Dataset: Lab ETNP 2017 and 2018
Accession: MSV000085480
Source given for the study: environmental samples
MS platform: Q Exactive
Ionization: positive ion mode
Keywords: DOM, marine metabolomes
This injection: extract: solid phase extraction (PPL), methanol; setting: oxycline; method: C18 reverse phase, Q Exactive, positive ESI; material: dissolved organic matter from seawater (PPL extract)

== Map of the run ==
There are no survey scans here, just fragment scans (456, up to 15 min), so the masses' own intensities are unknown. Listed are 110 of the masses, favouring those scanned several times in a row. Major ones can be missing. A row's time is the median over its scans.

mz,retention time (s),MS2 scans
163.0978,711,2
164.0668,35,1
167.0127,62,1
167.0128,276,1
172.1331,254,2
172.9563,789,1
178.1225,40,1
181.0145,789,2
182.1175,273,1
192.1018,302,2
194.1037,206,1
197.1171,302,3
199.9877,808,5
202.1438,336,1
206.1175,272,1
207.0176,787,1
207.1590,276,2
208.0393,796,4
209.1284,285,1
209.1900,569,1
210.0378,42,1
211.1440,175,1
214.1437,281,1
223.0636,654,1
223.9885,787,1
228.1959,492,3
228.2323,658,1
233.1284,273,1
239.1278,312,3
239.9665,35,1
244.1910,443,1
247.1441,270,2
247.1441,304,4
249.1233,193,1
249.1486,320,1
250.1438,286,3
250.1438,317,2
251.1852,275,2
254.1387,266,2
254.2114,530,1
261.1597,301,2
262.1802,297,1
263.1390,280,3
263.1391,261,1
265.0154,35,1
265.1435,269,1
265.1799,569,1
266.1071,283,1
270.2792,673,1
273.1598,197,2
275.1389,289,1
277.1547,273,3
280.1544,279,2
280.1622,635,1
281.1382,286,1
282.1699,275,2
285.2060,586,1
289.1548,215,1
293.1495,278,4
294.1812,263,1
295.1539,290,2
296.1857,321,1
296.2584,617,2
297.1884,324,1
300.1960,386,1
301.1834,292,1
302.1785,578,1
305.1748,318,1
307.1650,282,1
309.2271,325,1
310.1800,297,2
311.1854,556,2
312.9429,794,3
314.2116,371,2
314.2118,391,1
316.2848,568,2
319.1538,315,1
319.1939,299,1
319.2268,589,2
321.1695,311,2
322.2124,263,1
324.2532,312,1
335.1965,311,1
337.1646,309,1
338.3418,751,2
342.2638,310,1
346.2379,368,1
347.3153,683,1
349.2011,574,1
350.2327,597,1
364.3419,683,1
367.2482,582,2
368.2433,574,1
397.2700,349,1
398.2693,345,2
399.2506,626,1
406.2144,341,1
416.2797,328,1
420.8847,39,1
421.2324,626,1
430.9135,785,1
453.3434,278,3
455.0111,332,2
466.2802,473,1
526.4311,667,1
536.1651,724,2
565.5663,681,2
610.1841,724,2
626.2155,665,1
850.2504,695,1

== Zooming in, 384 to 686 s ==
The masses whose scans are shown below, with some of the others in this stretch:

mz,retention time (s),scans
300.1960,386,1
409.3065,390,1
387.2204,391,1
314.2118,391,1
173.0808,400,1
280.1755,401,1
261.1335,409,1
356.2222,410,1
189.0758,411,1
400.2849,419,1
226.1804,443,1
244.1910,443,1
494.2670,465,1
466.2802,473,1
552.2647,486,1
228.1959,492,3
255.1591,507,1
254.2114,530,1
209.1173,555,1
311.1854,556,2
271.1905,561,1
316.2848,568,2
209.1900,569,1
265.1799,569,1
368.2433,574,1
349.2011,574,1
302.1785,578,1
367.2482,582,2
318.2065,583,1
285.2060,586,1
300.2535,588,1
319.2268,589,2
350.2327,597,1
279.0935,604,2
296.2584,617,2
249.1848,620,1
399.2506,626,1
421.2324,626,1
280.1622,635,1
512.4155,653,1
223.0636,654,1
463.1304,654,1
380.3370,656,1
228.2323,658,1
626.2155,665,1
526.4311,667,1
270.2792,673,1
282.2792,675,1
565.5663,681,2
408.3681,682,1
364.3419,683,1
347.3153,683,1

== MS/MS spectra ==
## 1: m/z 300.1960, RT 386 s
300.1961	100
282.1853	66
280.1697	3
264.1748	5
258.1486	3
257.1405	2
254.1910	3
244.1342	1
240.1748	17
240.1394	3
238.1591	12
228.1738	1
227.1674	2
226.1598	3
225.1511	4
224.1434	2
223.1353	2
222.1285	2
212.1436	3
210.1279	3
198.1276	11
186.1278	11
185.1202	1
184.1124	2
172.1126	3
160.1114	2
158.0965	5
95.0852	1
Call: Likely formula C19H25NO2 ([M+H]+, ion C19H26NO2+).

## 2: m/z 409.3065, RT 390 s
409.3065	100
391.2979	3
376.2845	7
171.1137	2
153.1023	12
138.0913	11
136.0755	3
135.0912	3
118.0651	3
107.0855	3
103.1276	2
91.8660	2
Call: Ion formula C23H41N2O4+; adduct and structure open.

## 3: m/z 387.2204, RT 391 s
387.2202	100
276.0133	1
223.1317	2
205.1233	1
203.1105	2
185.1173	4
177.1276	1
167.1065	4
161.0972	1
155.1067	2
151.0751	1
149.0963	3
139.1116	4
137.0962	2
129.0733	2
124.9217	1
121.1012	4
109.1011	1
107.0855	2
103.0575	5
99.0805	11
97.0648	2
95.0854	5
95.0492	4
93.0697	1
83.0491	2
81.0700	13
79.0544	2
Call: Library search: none. Tentative formulas, best first: C20H35O5S+, score 0.72. By mass alone: 139.1116 C9H15O+, 99.0805 C6H11O+, 95.0854 C7H11+, 95.0492 C6H7O+, 81.0700 C6H9+.

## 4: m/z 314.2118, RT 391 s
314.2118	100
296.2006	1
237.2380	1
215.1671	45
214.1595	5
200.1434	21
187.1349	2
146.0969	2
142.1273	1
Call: Level 4: C20H27NO2 | [M+H]+.

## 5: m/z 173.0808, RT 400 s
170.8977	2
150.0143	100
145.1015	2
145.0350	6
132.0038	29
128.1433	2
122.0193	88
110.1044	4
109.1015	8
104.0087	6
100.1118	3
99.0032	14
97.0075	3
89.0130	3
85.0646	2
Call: Tentative composition C8H13O4+. This spectrum alone may not be enough to confirm it. Some main peaks are unassigned, so the spectrum may be mixed.

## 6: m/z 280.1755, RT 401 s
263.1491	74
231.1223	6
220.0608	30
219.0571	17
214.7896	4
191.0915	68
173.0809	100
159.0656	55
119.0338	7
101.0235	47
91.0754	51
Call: Likely formula C12H22O6 ([M+NH4]+, ion C12H26NO6+).
Ranked candidates for C12H22O6 [M+NH4]+: bis(2-methoxypropyl) butanedioate, COC(C)COC(=O)CCC(=O)OCC(C)OC (0.15); bis(3-methoxypropyl) butanedioate, COCCCOC(=O)CCC(=O)OCCCOC (in silico) (0.13); bis(2-methoxypropyl) 2-methylpropanedioate, COC(C)COC(=O)C(C)C(=O)OCC(C)OC (0.03); bis(1-methoxypropan-2-yl) butanedioate, COCC(C)OC(=O)CCC(=O)OC(C)COC (in silico) (0.03); none of these (0.66)

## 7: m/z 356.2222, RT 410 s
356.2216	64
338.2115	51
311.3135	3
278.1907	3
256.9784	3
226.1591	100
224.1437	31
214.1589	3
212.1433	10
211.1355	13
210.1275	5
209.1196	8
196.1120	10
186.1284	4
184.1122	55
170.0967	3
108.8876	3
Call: Ion formula C22H30NO3+; adduct and structure open.

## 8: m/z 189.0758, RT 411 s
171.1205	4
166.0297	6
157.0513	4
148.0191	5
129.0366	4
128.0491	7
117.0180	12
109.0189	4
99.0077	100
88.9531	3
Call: Likely formula C8H12O5 ([M+H]+, ion C8H13O5+).

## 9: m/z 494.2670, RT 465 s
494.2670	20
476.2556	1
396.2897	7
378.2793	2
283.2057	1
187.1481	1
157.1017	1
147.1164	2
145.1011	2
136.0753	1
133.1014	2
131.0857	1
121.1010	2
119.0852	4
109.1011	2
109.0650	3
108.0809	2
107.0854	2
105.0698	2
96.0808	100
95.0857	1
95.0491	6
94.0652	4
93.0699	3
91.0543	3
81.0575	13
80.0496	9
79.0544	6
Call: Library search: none. Tentative formulas, best first: C26H41NO6P+, score 0.89. Top candidate: [M+H]+ of C26H40NO6P. By mass alone: 96.0808 C6H10N+, 95.0491 C6H7O+, 80.0496 C5H6N+, 79.0544 C6H7+.

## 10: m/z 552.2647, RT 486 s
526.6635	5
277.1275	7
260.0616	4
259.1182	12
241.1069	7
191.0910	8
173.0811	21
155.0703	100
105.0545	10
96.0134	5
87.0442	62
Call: [M+NH4]+ of C24H38O13, probably CC(O)CC(=O)OC(C)CC(=O)OC(C)CC(=O)OC(C)CC(=O)OC(C)CC(=O)OC(C)CC(=O)O. Class: Carboxylic acids and derivatives.
Ranked candidates for C24H38O13 [M+NH4]+: CC(O)CC(=O)OC(C)CC(=O)OC(C)CC(=O)OC(C)CC(=O)OC(C)CC(=O)OC(C)CC(=O)O (0.76); none of these (0.24)

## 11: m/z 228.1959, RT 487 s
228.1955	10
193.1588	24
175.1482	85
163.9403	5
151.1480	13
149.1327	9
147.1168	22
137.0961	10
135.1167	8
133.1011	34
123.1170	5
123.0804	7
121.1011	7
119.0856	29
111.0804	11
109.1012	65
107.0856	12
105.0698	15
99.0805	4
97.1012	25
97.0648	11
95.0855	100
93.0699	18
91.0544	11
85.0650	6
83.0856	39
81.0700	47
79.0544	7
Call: Ion formula C13H26NO2+; adduct and structure open. Class: Fatty Acyls.

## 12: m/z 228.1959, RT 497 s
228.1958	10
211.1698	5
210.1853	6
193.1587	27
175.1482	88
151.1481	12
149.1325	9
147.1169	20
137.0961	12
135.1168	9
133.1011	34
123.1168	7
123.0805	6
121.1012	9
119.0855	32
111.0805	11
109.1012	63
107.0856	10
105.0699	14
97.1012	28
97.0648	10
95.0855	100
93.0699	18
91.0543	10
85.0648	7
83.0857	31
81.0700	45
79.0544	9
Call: Ion formula C13H26NO2+; adduct and structure open. Class: Fatty Acyls.

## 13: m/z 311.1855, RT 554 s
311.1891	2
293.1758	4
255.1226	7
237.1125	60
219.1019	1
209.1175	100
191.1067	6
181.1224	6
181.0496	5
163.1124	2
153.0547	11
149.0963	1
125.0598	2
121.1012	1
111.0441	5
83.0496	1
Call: Likely formula C17H26O5 ([M+H]+, ion C17H27O5+).

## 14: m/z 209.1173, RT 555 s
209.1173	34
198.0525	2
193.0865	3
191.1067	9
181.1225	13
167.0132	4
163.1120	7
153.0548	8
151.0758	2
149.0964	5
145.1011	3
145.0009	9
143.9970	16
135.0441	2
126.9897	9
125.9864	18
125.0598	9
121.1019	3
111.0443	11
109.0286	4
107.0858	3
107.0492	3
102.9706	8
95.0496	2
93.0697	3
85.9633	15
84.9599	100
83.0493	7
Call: Ion formula C12H17O3+; adduct and structure open. This scan alone may not settle the call. Some main peaks are unassigned, so the spectrum may be mixed.

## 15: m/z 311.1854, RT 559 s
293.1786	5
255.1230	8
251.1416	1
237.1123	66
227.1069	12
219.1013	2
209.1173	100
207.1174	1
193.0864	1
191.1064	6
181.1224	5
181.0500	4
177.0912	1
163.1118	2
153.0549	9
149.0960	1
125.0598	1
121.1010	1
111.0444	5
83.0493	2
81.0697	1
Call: Likely formula C17H26O5 ([M+H]+, ion C17H27O5+).

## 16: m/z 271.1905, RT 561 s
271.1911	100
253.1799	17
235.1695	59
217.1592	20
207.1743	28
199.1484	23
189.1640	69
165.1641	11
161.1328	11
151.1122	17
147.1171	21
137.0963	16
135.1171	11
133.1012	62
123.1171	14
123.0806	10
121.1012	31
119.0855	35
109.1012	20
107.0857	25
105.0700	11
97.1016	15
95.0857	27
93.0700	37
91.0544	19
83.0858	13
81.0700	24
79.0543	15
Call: Likely formula C15H26O4 ([M+H]+, ion C15H27O4+). Class: Fatty Acyls.

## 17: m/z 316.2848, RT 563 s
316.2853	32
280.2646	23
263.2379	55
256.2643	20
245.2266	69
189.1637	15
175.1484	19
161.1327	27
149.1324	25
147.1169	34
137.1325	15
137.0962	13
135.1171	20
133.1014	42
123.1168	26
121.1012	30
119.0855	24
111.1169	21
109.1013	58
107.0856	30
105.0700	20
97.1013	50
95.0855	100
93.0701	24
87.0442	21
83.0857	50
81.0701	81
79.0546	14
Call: Ion formula C18H38NO3+; adduct and structure open.

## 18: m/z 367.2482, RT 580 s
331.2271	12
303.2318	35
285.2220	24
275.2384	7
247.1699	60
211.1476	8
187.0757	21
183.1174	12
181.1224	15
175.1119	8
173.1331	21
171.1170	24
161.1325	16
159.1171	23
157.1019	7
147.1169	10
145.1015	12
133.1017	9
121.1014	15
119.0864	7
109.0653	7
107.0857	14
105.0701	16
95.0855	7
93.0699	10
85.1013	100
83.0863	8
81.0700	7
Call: Ion formula C21H35O5+; adduct and structure open.

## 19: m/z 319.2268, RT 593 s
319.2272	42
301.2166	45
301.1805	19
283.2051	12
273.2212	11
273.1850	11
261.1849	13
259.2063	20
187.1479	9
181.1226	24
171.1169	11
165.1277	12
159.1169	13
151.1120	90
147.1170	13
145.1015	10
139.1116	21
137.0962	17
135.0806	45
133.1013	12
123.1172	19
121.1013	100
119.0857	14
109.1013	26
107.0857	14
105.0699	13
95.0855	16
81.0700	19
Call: Ion formula C20H31O3+; adduct and structure open.

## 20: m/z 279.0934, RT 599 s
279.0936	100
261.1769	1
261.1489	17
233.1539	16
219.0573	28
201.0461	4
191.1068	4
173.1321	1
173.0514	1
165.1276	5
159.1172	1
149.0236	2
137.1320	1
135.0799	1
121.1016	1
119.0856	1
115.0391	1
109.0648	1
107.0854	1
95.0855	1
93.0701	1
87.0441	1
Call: Likely formula C18H15OP ([M+H]+, ion C18H16OP+).

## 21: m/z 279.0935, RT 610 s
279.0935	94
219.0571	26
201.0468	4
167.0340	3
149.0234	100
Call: Tentative composition C8H15N4O7+.

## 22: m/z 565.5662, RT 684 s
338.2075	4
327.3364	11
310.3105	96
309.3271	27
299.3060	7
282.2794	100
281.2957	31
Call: [M+H]+ of C36H72N2O2; probably N-[2-(hexadecanoylamino)ethyl]octadecanamide, CCCCCCCCCCCCCCCCCC(=O)NCCNC(=O)CCCCCCCCCCCCCCC or a near isomer. Class: Fatty Acyls.

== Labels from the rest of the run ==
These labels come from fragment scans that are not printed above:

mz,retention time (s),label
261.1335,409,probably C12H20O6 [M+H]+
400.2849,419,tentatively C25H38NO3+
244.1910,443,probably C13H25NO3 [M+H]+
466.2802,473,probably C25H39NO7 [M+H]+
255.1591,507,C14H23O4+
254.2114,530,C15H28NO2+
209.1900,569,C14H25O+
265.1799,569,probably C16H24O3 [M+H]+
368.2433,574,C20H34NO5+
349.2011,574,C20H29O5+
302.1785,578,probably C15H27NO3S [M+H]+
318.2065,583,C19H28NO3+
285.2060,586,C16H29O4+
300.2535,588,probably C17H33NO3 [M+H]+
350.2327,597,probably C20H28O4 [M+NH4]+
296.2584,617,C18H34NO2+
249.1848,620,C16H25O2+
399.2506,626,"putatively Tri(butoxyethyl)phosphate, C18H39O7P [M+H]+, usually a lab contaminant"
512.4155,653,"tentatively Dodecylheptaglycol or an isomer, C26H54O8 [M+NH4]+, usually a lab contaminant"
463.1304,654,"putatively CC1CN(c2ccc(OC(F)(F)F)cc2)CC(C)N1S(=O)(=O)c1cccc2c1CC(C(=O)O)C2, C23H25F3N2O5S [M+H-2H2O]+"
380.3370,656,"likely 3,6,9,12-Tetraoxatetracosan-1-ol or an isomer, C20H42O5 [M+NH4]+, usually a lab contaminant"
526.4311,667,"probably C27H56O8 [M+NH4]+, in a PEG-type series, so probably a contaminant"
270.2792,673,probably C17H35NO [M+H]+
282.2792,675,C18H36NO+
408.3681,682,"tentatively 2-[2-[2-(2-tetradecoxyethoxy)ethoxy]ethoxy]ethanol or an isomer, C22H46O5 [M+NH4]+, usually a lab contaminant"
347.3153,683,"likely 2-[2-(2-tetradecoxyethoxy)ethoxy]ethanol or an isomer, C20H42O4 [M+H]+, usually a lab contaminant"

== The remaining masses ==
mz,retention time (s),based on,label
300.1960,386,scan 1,probably C19H25NO2 [M+H]+
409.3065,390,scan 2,C23H41N2O4+
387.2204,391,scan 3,no label
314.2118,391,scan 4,probably C20H27NO2 [M+H]+
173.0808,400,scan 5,tentatively C8H13O4+ (the spectrum may be mixed)
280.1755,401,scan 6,probably C12H22O6 [M+NH4]+
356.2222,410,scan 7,C22H30NO3+
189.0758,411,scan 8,probably C8H12O5 [M+H]+
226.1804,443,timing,probably [M+H-H2O]+ of the molecule that gives 244.1910 (C13H25NO3)
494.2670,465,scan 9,no label
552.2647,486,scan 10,"likely CC(O)CC(=O)OC(C)CC(=O)OC(C)CC(=O)OC(C)CC(=O)OC(C)CC(=O)OC(C)CC(=O)O, C24H38O13 [M+NH4]+, usually a lab contaminant"
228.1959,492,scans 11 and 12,C13H26NO2+
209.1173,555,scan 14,probably C12H17O3+ (the spectrum may be mixed)
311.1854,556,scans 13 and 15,probably C17H26O5 [M+H]+
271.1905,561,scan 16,probably C15H26O4 [M+H]+
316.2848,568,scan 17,C18H38NO3+
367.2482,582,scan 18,C21H35O5+
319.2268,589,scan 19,C20H31O3+
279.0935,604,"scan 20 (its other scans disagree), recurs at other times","probably C18H15OP [M+H]+ (perhaps background, or a peak's tail)"
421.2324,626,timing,"probably [M+Na]+ of the molecule that gives 399.2506 (putatively Tri(butoxyethyl)phosphate), usually a lab contaminant"
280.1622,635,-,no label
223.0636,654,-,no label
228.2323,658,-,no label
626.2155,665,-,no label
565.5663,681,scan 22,"likely N-[2-(hexadecanoylamino)ethyl]octadecanamide or an isomer, C36H72N2O2 [M+H]+, usually a lab contaminant"
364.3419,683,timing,"probably [M+NH4]+ of the molecule that gives 347.3153 (likely 2-[2-(2-tetradecoxyethoxy)ethoxy]ethanol or an isomer), usually a lab contaminant"

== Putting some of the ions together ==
- At 443 s, 2 masses probably come from one molecule, C13H25NO3: 244.1910 [M+H]+ and 226.1804 [M+H-H2O]+.
- At 626 s, 2 masses probably come from one molecule, putatively Tri(butoxyethyl)phosphate (C18H39O7P), usually a lab contaminant: 399.2506 [M+H]+ and 421.2324 [M+Na]+.
- At 683 s, 2 masses probably come from one molecule, likely 2-[2-(2-tetradecoxyethoxy)ethoxy]ethanol or an isomer (C20H42O4), usually a lab contaminant: 347.3153 [M+H]+ and 364.3419 [M+NH4]+.